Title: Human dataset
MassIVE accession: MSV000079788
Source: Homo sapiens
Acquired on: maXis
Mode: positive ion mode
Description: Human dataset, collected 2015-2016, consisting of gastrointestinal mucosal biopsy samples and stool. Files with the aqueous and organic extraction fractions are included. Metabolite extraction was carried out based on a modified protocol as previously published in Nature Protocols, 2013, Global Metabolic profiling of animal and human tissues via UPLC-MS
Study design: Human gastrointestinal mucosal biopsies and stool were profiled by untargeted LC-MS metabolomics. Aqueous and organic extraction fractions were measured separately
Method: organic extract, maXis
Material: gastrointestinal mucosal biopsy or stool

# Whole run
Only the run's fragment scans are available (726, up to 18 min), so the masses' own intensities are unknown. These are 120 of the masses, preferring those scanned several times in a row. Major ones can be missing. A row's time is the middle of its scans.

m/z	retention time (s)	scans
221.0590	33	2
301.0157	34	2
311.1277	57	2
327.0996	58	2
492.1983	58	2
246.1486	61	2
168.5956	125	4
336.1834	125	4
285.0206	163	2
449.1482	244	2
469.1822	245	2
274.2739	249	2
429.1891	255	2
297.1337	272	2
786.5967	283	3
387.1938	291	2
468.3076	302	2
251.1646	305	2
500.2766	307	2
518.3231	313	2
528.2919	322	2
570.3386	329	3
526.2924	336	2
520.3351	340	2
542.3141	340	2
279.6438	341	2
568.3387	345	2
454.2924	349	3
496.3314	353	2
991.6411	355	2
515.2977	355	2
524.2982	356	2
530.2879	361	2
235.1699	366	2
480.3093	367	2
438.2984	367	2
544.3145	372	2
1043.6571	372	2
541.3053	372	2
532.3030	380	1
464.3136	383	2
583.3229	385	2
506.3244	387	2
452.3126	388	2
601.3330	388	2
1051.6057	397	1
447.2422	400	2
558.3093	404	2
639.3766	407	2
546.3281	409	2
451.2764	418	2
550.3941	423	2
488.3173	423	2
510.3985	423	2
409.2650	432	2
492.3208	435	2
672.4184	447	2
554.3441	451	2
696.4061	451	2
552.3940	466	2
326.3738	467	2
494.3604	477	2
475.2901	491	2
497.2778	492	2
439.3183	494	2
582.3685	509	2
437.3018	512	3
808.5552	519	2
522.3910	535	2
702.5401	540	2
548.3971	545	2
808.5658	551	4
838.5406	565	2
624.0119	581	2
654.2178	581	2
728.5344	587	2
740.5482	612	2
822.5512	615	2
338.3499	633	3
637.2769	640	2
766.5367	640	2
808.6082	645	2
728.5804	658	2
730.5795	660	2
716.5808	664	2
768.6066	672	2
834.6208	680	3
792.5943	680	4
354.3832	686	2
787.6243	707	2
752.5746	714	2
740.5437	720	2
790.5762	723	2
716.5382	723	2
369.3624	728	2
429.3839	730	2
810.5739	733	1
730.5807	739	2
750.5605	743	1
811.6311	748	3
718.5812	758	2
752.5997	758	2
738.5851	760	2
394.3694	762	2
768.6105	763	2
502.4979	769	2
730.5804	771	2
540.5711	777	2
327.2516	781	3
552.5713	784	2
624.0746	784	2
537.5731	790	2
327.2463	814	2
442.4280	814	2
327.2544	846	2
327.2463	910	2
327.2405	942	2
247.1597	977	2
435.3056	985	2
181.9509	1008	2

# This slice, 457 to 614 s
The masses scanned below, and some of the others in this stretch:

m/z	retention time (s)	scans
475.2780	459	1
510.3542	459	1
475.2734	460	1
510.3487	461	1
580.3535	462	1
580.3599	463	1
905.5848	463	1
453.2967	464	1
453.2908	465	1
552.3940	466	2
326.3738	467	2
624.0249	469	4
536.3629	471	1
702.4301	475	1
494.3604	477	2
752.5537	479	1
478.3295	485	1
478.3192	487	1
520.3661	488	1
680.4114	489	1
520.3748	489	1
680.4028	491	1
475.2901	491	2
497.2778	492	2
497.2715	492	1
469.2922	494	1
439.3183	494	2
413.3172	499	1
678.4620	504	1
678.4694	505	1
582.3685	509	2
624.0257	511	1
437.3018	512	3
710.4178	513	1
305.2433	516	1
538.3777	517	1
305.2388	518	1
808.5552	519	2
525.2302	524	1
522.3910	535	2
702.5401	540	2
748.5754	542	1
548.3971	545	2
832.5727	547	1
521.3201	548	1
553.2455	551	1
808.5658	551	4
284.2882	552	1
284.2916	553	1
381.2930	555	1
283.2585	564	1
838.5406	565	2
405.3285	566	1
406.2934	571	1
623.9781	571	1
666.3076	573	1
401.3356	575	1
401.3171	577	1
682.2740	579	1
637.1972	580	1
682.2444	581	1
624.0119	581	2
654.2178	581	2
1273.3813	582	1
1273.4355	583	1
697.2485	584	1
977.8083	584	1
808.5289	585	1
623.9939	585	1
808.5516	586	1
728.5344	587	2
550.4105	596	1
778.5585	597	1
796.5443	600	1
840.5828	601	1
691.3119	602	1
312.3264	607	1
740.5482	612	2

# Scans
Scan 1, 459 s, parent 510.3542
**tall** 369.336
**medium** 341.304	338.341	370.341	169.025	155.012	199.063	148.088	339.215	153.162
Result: LPE 20:0, C25H52NO7P, [M+H]+; lysophosphatidylethanolamine by its class-specific fragments. Branching and the place of the chain on the backbone are not determined.
Assigned peaks:
- m/z 153.162 C11H21+
- m/z 169.025 C4H10O5P+
- m/z 338.341 C22H44NO+
- m/z 341.304 C21H41O3+
- m/z 369.336 C23H45O3+

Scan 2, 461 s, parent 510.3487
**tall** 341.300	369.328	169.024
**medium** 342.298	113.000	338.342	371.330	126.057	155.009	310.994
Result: Mass differences fit C2H8NO4P to 369.328.

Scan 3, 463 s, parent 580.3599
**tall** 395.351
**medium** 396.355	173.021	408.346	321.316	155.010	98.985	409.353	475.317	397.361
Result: Tentatively the lipid LPS 22:1 (C28H54NO9P, [M+H]+). Confidence 0.50.
Assigned peaks:
- m/z 98.985 H4O4P+
- m/z 155.010 C3H8O5P+
- m/z 173.021 C3H10O6P+
- m/z 321.316 C22H41O+
- m/z 395.351 C25H47O3+
- m/z 408.346 C25H46NO3+
- m/z 475.317 C25H48O6P+

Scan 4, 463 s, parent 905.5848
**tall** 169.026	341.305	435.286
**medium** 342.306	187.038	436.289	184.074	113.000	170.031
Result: Ion formula C44H91O14P2+; adduct and structure open. Confidence 0.92.
Assigned peaks:
- m/z 113.000 CH6O4P+
- m/z 169.026 C4H10O5P+
- m/z 341.305 C21H41O3+

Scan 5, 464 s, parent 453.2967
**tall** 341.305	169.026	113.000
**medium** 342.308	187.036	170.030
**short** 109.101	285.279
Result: Tentatively CCCCCCCCCCCCCCCCCC(=O)OCC(O)COP(=O)(O)OC or a related isomer (C22H45O7P, [M+H]+). Confidence 0.53. Likely class: Glycerophospholipids.
Ranked candidates for C22H45O7P [M+H]+:
- 0.39 CCCCCCCCCCCCCCCCCC(=O)OCC(O)COP(=O)(O)OC
- 0.03 CCCCCCCCCCCCCCCCCC(=O)OC(CO)COP(=O)(O)OC (in silico)
- 0.58 none of these
Assigned peaks:
- m/z 109.101 C8H13+
- m/z 113.000 CH6O4P+
- m/z 187.036 C4H12O6P+
- m/z 285.279 C18H37O2+
- m/z 341.305 C21H41O3+

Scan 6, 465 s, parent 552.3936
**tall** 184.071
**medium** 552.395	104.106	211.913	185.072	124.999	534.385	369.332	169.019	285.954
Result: Tentatively the lipid LPC 20:1 (C28H56NO7P, [M+H]+). What was isolated is the M+2 isotope of that ion. Confidence 0.60.

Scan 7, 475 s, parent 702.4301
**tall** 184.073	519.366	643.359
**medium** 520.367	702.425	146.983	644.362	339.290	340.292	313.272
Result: Ion formula C34H66NNaO10P+; adduct and structure open. Confidence 0.97. Likely class: Glycerophospholipids.
Assigned peaks:
- m/z 313.272 C19H37O3+
- m/z 339.290 C21H39O3+
- m/z 643.359 C31H57NaO10P+ loss of C3H9N
- m/z 702.425 precursor

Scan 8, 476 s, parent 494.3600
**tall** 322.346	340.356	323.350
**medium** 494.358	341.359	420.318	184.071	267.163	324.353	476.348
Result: [M+H]+ of LPE O-20:1, C25H52NO6P. Confidence 0.94.
Assigned peaks:
- m/z 322.346 C22H44N+
- m/z 340.356 C22H46NO+
- m/z 476.348 C25H51NO5P+ loss of H2O
- m/z 494.358 precursor

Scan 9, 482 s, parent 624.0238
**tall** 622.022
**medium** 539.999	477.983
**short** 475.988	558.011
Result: Likely inorganic or metal-containing ion. A better scan would help confirm this. Confidence 0.77.

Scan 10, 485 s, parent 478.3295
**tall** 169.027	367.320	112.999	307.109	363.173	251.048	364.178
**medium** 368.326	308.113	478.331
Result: Ranked ion formulas (unconfirmed): C24H49NO6P+ 0.15.

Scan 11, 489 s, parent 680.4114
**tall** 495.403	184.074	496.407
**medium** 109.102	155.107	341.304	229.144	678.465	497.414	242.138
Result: Tentatively the lipid PS 27:1;O (C33H62NO11P, [M+H]+). Confidence 0.65.
Assigned peaks:
- m/z 109.102 C8H13+
- m/z 155.107 C9H15O2+
- m/z 229.144 C12H21O4+
- m/z 242.138 C12H20NO4+
- m/z 341.304 C21H41O3+
- m/z 495.403 C30H55O5+
- m/z 497.414 C30H58O3P+

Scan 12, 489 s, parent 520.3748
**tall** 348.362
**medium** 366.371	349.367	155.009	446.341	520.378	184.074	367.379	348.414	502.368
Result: Likely the lipid LPE O-22:2 (C27H54NO6P, [M+H]+). Confidence 0.82.
Assigned peaks:
- m/z 155.009 C3H8O5P+
- m/z 348.362 C24H46N+
- m/z 366.371 C24H48NO+
- m/z 446.341 C24H49NO4P+ loss of C3H6O2
- m/z 502.368 C27H53NO5P+ loss of H2O
- m/z 520.378 precursor

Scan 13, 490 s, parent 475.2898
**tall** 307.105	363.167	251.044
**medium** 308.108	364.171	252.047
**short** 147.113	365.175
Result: Best ion formula, uncertain: C28H40N2NaO3+. A better scan would help confirm this. Confidence 0.64.
Assigned peaks:
- m/z 307.105 C16H16N2NaO3+
- m/z 363.167 C20H24N2NaO3+

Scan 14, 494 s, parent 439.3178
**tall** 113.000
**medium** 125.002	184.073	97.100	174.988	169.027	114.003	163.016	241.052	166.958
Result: Best ion formula, uncertain: C22H48O6P+. Confidence 0.56.
Ranked candidates for C22H47O6P [M+H]+:
- 0.23 mLPA(O-18:0), CCCCCCCCCCCCCCCCCCOCC(O)COP(=O)(O)OC
- 0.18 CCCCCCCCCCCCCCCCOCC(COCC)OP(=O)(O)OC
- 0.59 none of these
Assigned peaks:
- m/z 97.100 C7H13+
- m/z 113.000 CH6O4P+
- m/z 163.016 C5H8O4P+

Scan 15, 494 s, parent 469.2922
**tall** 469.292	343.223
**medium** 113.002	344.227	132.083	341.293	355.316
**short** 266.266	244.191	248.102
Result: No annotation.

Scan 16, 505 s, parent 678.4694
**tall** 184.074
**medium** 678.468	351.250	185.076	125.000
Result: Likely formula C35H68NO9P ([M+H]+, ion C35H69NO9P+). Confidence 0.78. Likely class: Glycerophospholipids.
Assigned peaks:
- m/z 125.000 C2H6O4P+
- m/z 351.250 C21H35O4+
- m/z 678.468 precursor

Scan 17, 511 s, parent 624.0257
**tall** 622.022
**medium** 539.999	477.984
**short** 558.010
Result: Likely inorganic or metal-containing ion. A better scan would help confirm this. Confidence 0.74.

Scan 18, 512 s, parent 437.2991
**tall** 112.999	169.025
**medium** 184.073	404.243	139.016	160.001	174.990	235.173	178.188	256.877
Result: Best ion formula, uncertain: C27H42NaO3+. This ion alone may not settle the call. Confidence 0.51.
Assigned peaks:
- m/z 169.025 C9H6NaO2+

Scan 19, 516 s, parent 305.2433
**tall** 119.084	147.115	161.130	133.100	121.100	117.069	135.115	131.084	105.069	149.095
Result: No annotation.

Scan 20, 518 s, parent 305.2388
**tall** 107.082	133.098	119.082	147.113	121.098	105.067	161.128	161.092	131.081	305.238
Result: Unknown.

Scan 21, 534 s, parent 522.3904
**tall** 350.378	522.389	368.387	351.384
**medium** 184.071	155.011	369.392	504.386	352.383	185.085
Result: Tentatively the lipid LPE O-22:1 (C27H56NO6P, [M+H]+). Confidence 0.58.
Assigned peaks:
- m/z 350.378 C24H48N+
- m/z 368.387 C24H50NO+
- m/z 522.389 precursor

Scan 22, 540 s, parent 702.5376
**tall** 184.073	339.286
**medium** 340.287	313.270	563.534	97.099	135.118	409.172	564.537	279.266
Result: Ion formula C39H77NO7P+; adduct and structure open. Confidence 0.95. Likely class: Glycerophospholipids. A better scan would help confirm this.
Assigned peaks:
- m/z 279.266 C19H35O+
- m/z 313.270 C19H37O3+
- m/z 339.286 C21H39O3+
- m/z 564.537 C36H70NO3+

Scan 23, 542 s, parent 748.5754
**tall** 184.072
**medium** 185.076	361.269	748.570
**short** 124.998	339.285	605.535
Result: Likely the lipid PC 33:0 (C41H82NO8P, [M+H]+). Confidence 0.90.

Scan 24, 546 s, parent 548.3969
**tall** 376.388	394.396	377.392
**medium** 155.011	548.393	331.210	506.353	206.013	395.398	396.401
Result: Mass differences fit C3H6 to 506.353.

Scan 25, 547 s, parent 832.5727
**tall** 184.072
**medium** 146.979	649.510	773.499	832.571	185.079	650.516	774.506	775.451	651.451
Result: Best ion formula, uncertain: C44H83NO11P+. A better scan would help confirm this. Confidence 0.68.
Ranked candidates for C44H82NO11P [M+H]+:
- 0.13 p-isopgf2-pc, CCCCCCCCCCCCCCCC(=O)OCC(COP(=O)([O-])OCC[N+](C)(C)C)OC(=O)CCCC=CCC1C(O)CC(O)C1C=CC(O)CCCCC
- 0.87 none of these
Assigned peaks:
- m/z 185.079 C9H13O4+
- m/z 773.499 C41H74O11P+ loss of C3H9N
- m/z 832.571 precursor

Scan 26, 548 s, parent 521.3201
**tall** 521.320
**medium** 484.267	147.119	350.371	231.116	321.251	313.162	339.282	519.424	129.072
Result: Best ion formula, uncertain: C31H46NaO5+. This ion alone may not settle the call.

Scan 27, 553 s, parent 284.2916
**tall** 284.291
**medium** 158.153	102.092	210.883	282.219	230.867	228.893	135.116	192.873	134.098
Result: Not annotated.

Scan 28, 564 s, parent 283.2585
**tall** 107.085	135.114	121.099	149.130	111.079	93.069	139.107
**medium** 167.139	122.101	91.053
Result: Unassigned.

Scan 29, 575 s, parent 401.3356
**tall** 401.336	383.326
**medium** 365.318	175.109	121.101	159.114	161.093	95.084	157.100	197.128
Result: Mass differences fit H2O to 383.326. Small ions: 121.101 C9H13+.

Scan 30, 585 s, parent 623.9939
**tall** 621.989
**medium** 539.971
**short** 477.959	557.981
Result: Likely inorganic or metal-containing ion. Confidence 0.80.

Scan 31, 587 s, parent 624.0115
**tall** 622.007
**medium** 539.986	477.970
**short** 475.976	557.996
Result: Likely inorganic or metal-containing ion. Confidence 0.80.

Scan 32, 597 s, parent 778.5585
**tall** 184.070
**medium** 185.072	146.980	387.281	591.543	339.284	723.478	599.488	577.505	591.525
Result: Best ion formula, uncertain: C41H81NO10P+.

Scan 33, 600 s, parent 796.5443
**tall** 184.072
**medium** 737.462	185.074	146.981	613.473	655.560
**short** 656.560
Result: Likely formula C44H78NO9P ([M+H]+, ion C44H79NO9P+). Confidence 0.76. Likely class: Glycerophospholipids.
Assigned peaks:
- m/z 613.473 C39H66O3P+
- m/z 656.560 C42H74NO4+

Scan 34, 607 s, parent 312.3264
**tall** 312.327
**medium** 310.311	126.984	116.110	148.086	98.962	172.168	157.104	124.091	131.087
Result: Best ion formula, uncertain: C20H42NO+. A better scan would help confirm this.

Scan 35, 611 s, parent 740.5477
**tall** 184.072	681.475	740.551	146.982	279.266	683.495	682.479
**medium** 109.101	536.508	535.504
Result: Best ion formula, uncertain: C40H80NNaO7P+. A better scan would help confirm this. Confidence 0.70.
Assigned peaks:
- m/z 109.101 C8H13+
- m/z 146.982 C2H5NaO4P+
- m/z 683.495 C37H73NaO7P+ loss of C3H7N
- m/z 740.551 precursor

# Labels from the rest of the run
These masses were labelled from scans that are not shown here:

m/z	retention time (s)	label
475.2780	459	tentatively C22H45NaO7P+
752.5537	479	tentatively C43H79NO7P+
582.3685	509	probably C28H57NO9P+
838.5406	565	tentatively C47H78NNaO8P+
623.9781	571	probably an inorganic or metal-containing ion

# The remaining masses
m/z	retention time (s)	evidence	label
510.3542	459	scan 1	LPE 20:0, C25H52NO7P [M+H]+
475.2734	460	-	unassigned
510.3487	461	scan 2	unassigned
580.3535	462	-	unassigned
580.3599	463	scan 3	tentatively LPS 22:1, C28H54NO9P [M+H]+
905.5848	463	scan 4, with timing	probably [2M+H]+ of the molecule that gives 453.2967 (tentatively CCCCCCCCCCCCCCCCCC(=O)OCC(O)COP(=O)(O)OC or an isomer)
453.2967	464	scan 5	tentatively CCCCCCCCCCCCCCCCCC(=O)OCC(O)COP(=O)(O)OC or an isomer, C22H45O7P [M+H]+
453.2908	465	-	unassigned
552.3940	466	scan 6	perhaps an isotope peak of C28H57NO7P+
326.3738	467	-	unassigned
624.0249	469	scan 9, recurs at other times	probably an inorganic or metal-containing ion (perhaps background, or a peak's tail)
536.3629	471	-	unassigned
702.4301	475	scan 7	C34H66NNaO10P+
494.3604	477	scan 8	LPE O-20:1, C25H52NO6P [M+H]+
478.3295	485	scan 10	unassigned
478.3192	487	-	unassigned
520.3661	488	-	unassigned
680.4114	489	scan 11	tentatively PS 27:1;O, C33H62NO11P [M+H]+
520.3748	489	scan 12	likely LPE O-22:2, C27H54NO6P [M+H]+
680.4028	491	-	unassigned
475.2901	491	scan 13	tentatively C28H40N2NaO3+
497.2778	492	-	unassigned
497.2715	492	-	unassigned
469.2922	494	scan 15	unassigned
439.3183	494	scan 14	tentatively C22H48O6P+
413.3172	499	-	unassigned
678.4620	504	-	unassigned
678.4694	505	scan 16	probably C35H68NO9P [M+H]+
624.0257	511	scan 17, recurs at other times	probably an inorganic or metal-containing ion (perhaps background, or a peak's tail)
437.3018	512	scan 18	tentatively C27H42NaO3+
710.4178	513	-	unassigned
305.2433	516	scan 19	unassigned
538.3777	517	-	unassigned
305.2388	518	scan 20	unassigned
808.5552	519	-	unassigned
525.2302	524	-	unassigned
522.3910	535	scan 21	tentatively LPE O-22:1, C27H56NO6P [M+H]+
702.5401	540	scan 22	probably C39H77NO7P+
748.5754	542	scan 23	likely PC 33:0, C41H82NO8P [M+H]+
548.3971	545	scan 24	unassigned
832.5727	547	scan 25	tentatively C44H83NO11P+
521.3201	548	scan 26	tentatively C31H46NaO5+
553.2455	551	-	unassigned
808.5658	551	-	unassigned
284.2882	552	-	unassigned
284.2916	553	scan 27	unassigned
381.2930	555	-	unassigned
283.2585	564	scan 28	unassigned
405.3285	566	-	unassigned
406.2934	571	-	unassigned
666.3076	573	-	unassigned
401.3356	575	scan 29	unassigned
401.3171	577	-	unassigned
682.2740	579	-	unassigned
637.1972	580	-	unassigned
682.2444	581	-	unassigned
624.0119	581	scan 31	probably an inorganic or metal-containing ion
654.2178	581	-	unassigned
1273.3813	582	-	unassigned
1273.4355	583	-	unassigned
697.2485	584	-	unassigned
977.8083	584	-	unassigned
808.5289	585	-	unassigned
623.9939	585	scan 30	probably an inorganic or metal-containing ion
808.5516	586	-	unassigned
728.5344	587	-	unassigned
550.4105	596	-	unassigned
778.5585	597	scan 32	tentatively C41H81NO10P+
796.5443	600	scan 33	probably C44H78NO9P [M+H]+
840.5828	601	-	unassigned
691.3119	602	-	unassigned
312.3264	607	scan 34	tentatively C20H42NO+
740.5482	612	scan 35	tentatively C40H80NNaO7P+

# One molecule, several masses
- At 464 s, 2 masses probably come from one molecule, tentatively CCCCCCCCCCCCCCCCCC(=O)OCC(O)COP(=O)(O)OC or an isomer (C22H45O7P): 453.2967 [M+H]+ and 905.5848 [2M+H]+.